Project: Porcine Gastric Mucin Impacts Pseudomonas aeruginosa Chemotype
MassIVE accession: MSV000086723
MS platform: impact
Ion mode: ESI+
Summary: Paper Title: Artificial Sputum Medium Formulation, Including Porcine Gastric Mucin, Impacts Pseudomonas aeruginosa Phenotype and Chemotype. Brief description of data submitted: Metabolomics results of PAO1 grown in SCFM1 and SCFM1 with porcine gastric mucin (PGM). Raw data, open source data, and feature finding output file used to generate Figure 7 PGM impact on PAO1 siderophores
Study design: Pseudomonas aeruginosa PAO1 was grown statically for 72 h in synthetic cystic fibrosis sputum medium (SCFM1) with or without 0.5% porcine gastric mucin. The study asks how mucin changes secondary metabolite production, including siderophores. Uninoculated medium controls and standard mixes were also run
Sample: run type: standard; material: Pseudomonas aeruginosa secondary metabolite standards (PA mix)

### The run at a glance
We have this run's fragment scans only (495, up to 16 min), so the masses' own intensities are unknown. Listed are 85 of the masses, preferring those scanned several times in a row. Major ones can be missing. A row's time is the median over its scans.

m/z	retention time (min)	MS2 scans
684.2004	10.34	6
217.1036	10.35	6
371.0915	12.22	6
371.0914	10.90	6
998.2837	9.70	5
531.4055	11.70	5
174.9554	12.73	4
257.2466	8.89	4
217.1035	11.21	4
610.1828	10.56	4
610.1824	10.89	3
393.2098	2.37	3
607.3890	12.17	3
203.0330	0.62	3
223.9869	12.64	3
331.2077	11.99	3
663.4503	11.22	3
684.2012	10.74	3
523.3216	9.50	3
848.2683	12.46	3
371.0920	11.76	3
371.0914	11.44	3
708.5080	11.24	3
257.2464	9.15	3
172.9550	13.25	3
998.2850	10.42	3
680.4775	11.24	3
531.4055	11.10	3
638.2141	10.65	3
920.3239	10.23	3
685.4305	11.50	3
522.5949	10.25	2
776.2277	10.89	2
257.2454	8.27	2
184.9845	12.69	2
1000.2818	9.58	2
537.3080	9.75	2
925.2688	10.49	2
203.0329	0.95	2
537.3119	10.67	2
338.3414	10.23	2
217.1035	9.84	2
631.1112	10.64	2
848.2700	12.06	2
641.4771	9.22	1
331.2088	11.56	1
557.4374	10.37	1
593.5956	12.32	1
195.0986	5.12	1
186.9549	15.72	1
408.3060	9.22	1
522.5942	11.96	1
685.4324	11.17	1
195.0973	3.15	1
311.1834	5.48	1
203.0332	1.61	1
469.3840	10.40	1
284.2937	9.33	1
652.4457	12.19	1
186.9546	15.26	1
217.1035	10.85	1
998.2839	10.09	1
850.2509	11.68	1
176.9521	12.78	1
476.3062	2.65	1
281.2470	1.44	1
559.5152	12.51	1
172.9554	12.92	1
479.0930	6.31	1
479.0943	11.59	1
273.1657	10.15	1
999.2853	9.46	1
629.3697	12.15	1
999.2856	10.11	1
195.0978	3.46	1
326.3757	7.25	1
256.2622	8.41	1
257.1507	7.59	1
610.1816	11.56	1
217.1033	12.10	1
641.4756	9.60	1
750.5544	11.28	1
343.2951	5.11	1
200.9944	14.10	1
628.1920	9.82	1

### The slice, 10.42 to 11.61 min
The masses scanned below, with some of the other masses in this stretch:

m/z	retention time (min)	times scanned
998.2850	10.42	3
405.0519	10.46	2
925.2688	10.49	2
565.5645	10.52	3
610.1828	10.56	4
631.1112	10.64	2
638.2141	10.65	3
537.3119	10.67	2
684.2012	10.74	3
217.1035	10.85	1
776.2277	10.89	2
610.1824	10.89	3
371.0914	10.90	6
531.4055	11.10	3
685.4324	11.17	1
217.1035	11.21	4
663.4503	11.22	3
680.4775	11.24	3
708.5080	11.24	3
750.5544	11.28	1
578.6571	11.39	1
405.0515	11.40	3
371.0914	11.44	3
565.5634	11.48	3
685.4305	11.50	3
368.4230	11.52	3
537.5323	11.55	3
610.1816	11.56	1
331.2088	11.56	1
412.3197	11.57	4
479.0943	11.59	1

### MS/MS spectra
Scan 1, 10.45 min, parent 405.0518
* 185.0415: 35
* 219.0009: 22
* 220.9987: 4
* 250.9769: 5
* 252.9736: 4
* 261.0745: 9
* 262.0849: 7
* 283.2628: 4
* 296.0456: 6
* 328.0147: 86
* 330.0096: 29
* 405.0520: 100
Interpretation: Assigned ions: 219.0009 C12H8ClS+, 185.0415 C12H9S+. C24H18ClS2+; most likely C24H18ClS2 as [M]+. No structure assigned.
Possible structures for C24H18ClS2 [M]+ (probability):
0.18 Clc1ccc(Sc2ccc([S+](c3ccccc3)c3ccccc3)cc2)cc1 (in silico)
0.08 (4-chlorophenyl)-phenyl-(4-phenylsulfanylphenyl)sulfanium, Clc1ccc([S+](c2ccccc2)c2ccc(Sc3ccccc3)cc2)cc1
0.74 other

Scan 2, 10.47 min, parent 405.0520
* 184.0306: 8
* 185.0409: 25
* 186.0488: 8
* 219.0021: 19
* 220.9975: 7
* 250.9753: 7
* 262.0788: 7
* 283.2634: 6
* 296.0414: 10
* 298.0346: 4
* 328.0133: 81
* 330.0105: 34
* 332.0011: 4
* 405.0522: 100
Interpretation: Peaks explained: 250.9753 C12H8ClS2+, 219.0021 C12H8ClS+, 185.0409 C12H9S+. C24H18ClS2+; most likely C24H18ClS2 as [M]+. No structure assigned.
Possible structures for C24H18ClS2 [M]+ (probability):
0.18 Clc1ccc(Sc2ccc([S+](c3ccccc3)c3ccccc3)cc2)cc1 (in silico)
0.08 (4-chlorophenyl)-phenyl-(4-phenylsulfanylphenyl)sulfanium, Clc1ccc([S+](c2ccccc2)c2ccc(Sc3ccccc3)cc2)cc1
0.74 other

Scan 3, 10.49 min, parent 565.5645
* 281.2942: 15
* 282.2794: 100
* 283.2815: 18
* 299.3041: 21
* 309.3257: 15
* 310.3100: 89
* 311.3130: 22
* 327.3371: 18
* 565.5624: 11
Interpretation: Assigned product ions: 310.3100 C20H40NO+, 299.3041 C18H39N2O+, 282.2794 C18H36NO+. [M+H]+ of C36H72N2O2; probably N-[2-(hexadecanoylamino)ethyl]octadecanamide, CCCCCCCCCCCCCCCCCC(=O)NCCNC(=O)CCCCCCCCCCCCCCC or a near isomer.

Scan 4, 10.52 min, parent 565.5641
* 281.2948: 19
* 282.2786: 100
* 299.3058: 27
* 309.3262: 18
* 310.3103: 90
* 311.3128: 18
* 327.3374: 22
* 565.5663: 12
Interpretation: Assigned product ions: 310.3103 C20H40NO+, 299.3058 C18H39N2O+, 282.2786 C18H36NO+. [M+H]+ of C36H72N2O2; probably N-[2-(hexadecanoylamino)ethyl]octadecanamide, CCCCCCCCCCCCCCCCCC(=O)NCCNC(=O)CCCCCCCCCCCCCCC or a near isomer.

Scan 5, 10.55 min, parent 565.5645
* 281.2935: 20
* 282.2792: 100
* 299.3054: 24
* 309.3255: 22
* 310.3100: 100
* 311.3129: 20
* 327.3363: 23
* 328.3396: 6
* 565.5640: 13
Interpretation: Assigned ions: 310.3100 C20H40NO+, 282.2792 C18H36NO+. [M+H]+ of C36H72N2O2; probably N-[2-(hexadecanoylamino)ethyl]octadecanamide, CCCCCCCCCCCCCCCCCC(=O)NCCNC(=O)CCCCCCCCCCCCCCC or a near isomer.

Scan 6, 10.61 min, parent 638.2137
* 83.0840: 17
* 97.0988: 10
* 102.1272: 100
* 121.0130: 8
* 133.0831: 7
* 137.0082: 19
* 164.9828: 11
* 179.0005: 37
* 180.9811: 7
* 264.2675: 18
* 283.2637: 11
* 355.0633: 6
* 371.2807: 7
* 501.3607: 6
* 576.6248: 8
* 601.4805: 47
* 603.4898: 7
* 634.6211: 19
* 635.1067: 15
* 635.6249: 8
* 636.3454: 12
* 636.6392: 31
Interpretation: Fragments with one fitting formula: 102.1272 C6H16N+. No formula scored well. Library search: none.

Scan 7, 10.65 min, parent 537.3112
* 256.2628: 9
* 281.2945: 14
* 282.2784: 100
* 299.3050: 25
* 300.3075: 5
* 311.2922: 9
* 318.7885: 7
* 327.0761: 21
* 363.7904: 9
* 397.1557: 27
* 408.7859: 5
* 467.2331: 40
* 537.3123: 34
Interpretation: Assigned product ions: 467.2331 C28H36O4P+, 397.1557 C23H26O4P+. Ion formula probably C33H46O4P+. Much of the strong signal is not assigned to this ion.

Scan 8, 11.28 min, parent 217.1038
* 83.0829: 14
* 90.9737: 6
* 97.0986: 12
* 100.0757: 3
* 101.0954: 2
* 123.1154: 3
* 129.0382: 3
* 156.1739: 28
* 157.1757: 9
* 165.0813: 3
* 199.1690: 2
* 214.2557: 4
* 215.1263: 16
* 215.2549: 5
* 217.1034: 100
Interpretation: No formula scored well. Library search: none.

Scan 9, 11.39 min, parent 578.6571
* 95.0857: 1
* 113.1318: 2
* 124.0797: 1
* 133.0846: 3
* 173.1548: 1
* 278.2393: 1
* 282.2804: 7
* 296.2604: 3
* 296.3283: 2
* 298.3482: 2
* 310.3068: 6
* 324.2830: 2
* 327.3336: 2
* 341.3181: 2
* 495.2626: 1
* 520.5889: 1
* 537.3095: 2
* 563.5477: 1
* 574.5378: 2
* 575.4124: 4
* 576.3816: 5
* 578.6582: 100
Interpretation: Fragments with one fitting formula: 113.1318 C8H17+, 95.0857 C7H11+. No formula scored well. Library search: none.

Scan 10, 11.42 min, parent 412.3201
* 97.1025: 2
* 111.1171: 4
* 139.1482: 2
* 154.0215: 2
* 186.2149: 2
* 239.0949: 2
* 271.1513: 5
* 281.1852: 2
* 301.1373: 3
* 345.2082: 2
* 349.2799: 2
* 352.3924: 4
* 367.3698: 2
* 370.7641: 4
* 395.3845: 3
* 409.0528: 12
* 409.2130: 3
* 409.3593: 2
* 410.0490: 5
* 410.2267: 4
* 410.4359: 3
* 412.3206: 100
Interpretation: Peaks explained: 139.1482 C10H19+, 111.1171 C8H15+. Ion formula probably C27H42NO2+.

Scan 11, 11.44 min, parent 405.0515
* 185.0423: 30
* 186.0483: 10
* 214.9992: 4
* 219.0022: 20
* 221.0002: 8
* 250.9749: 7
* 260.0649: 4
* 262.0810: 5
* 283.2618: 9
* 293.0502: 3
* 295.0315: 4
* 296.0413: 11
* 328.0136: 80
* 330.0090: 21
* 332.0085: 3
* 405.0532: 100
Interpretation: Assigned product ions: 250.9749 C12H8ClS2+, 219.0022 C12H8ClS+, 185.0423 C12H9S+. C24H18ClS2+; most likely C24H18ClS2 as [M]+. No structure assigned.
Possible structures for C24H18ClS2 [M]+ (probability):
0.18 Clc1ccc(Sc2ccc([S+](c3ccccc3)c3ccccc3)cc2)cc1 (in silico)
0.08 (4-chlorophenyl)-phenyl-(4-phenylsulfanylphenyl)sulfanium, Clc1ccc([S+](c2ccccc2)c2ccc(Sc3ccccc3)cc2)cc1
0.74 other

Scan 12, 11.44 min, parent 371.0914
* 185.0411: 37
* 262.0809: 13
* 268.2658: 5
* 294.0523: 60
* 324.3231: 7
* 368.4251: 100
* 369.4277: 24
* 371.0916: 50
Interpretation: Ion formula probably C24H19S2+.

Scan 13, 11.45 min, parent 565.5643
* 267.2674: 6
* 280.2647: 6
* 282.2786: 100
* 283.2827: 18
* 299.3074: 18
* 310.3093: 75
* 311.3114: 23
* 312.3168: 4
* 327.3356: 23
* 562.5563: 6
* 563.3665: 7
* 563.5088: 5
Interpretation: Tentative formulas, best first: C36H73N2O2+ 0.17. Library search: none.

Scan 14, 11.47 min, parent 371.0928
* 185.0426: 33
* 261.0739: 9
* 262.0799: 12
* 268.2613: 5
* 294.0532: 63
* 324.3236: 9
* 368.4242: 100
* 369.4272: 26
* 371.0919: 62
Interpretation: Ion formula probably C24H19S2+.

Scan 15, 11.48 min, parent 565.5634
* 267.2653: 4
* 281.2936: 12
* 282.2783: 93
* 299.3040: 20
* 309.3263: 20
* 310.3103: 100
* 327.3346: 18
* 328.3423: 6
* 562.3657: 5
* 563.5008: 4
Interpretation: [M+H]+ of C36H72N2O2; probably N-[2-(hexadecanoylamino)ethyl]octadecanamide, CCCCCCCCCCCCCCCCCC(=O)NCCNC(=O)CCCCCCCCCCCCCCC or a near isomer.

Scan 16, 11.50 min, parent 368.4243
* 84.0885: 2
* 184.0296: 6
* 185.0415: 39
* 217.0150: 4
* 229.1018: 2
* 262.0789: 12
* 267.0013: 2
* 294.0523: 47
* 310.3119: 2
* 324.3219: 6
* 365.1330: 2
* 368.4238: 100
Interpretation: Ion formula probably C25H54N+. This scan alone may not settle the call.

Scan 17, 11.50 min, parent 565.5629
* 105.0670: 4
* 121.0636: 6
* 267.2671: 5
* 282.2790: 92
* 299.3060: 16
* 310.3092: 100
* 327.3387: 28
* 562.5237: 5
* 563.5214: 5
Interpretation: [M+H]+ of C36H72N2O2; a weak lead is N-[2-(hexadecanoylamino)ethyl]octadecanamide, CCCCCCCCCCCCCCCCCC(=O)NCCNC(=O)CCCCCCCCCCCCCCC or something close to it.

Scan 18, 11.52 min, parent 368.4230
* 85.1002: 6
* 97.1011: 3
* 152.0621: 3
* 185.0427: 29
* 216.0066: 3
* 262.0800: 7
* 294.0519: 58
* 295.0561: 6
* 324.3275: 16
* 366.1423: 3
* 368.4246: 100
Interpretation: Ion formula probably C25H54N+. This scan alone may not settle the call. Much of the strong signal is not assigned to this ion.

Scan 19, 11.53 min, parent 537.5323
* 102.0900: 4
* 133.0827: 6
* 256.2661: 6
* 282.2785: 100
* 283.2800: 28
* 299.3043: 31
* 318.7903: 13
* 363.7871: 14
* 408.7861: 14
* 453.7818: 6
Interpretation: C34H69N2O2+; most likely C34H68N2O2 as [M+H]+. No structure assigned. This scan alone may not settle the call.
Possible structures for C34H68N2O2 [M+H]+ (probability):
0.28 N-[2-(hexadecanoylamino)ethyl]hexadecanamide, CCCCCCCCCCCCCCCC(=O)NCCNC(=O)CCCCCCCCCCCCCCC
0.03 2-hexyl-N-[2-(2-hexyldecanoylamino)ethyl]decanamide, CCCCCCCCC(CCCCCC)C(=O)NCCNC(=O)C(CCCCCC)CCCCCCCC
0.69 other

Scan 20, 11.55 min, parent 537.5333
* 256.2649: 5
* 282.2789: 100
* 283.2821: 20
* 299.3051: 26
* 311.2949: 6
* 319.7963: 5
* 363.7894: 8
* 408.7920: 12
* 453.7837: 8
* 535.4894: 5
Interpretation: Assigned product ions: 311.2949 C20H39O2+, 299.3051 C18H39N2O+, 282.2789 C18H36NO+. [M+H]+ of C34H68N2O2; a weak lead is N-[2-(hexadecanoylamino)ethyl]hexadecanamide, CCCCCCCCCCCCCCCC(=O)NCCNC(=O)CCCCCCCCCCCCCCC or something close to it.
Possible structures for C34H68N2O2 [M+H]+ (probability):
0.35 N-[2-(hexadecanoylamino)ethyl]hexadecanamide, CCCCCCCCCCCCCCCC(=O)NCCNC(=O)CCCCCCCCCCCCCCC
0.05 18-(hexadecanoylamino)octadecanamide, CCCCCCCCCCCCCCCC(=O)NCCCCCCCCCCCCCCCCCC(N)=O
0.04 N-[1-(hexadecanoylamino)ethyl]hexadecanamide, CCCCCCCCCCCCCCCC(=O)NC(C)NC(=O)CCCCCCCCCCCCCCC
0.03 2-pentyl-N-[2-(2-pentylundecanoylamino)ethyl]undecanamide, CCCCCCCCCC(CCCCC)C(=O)NCCNC(=O)C(CCCCC)CCCCCCCCC
0.53 other

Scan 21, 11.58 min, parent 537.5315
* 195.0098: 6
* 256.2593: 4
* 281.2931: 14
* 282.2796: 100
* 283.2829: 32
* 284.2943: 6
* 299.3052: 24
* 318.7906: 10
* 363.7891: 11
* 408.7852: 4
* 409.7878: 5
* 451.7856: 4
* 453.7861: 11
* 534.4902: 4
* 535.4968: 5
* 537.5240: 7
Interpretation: C34H69N2O2+; most likely C34H68N2O2 as [M+H]+. No structure assigned. This scan alone may not settle the call.
Possible structures for C34H68N2O2 [M+H]+ (probability):
0.28 N-[2-(hexadecanoylamino)ethyl]hexadecanamide, CCCCCCCCCCCCCCCC(=O)NCCNC(=O)CCCCCCCCCCCCCCC
0.03 2-hexyl-N-[2-(2-hexyldecanoylamino)ethyl]decanamide, CCCCCCCCC(CCCCCC)C(=O)NCCNC(=O)C(CCCCCC)CCCCCCCC
0.69 other

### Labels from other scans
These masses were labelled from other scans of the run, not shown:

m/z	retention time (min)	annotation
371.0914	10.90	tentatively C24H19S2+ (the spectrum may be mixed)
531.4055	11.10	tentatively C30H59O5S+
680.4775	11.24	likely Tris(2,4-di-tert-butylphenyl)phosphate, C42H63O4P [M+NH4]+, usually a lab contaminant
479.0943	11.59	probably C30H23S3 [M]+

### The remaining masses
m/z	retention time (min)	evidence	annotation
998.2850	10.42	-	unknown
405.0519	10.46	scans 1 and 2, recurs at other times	probably C24H18ClS2 [M]+ (perhaps background, or a peak's tail)
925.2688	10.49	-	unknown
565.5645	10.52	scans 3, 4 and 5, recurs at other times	likely N-[2-(hexadecanoylamino)ethyl]octadecanamide or an isomer, C36H72N2O2 [M+H]+, usually a lab contaminant (perhaps background, or a peak's tail)
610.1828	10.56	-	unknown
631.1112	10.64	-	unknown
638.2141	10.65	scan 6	unknown
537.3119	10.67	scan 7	tentatively C33H46O4P+ (the spectrum may be mixed)
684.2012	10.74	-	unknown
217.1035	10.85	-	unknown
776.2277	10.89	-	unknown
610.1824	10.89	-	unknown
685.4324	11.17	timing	probably [M+Na]+ of the molecule that gives 680.4775 (likely Tris(2,4-di-tert-butylphenyl)phosphate), usually a lab contaminant
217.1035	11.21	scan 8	unknown
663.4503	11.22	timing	probably [M+H]+ of the molecule that gives 680.4775 (likely Tris(2,4-di-tert-butylphenyl)phosphate), usually a lab contaminant
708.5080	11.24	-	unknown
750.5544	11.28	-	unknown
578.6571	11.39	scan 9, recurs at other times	unknown (perhaps background, or a peak's tail)
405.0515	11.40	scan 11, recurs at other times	probably C24H18ClS2 [M]+ (perhaps background, or a peak's tail)
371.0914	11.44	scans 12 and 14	tentatively C24H19S2+
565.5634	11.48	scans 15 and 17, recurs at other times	likely N-[2-(hexadecanoylamino)ethyl]octadecanamide or an isomer, C36H72N2O2 [M+H]+, usually a lab contaminant (perhaps background, or a peak's tail)
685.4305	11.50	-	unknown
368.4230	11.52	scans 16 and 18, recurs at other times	tentatively C25H54N+ (perhaps background, or a peak's tail)
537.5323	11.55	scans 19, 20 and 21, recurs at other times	tentatively N-[2-(hexadecanoylamino)ethyl]hexadecanamide or an isomer, C34H68N2O2 [M+H]+, usually a lab contaminant (perhaps background, or a peak's tail)
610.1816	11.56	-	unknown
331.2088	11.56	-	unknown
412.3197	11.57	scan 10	tentatively C27H42NO2+

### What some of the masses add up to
- At 11.24 min, 3 masses probably come from one molecule, likely Tris(2,4-di-tert-butylphenyl)phosphate (C42H63O4P), usually a lab contaminant: 680.4775 [M+NH4]+, 663.4503 [M+H]+ and 685.4324 [M+Na]+.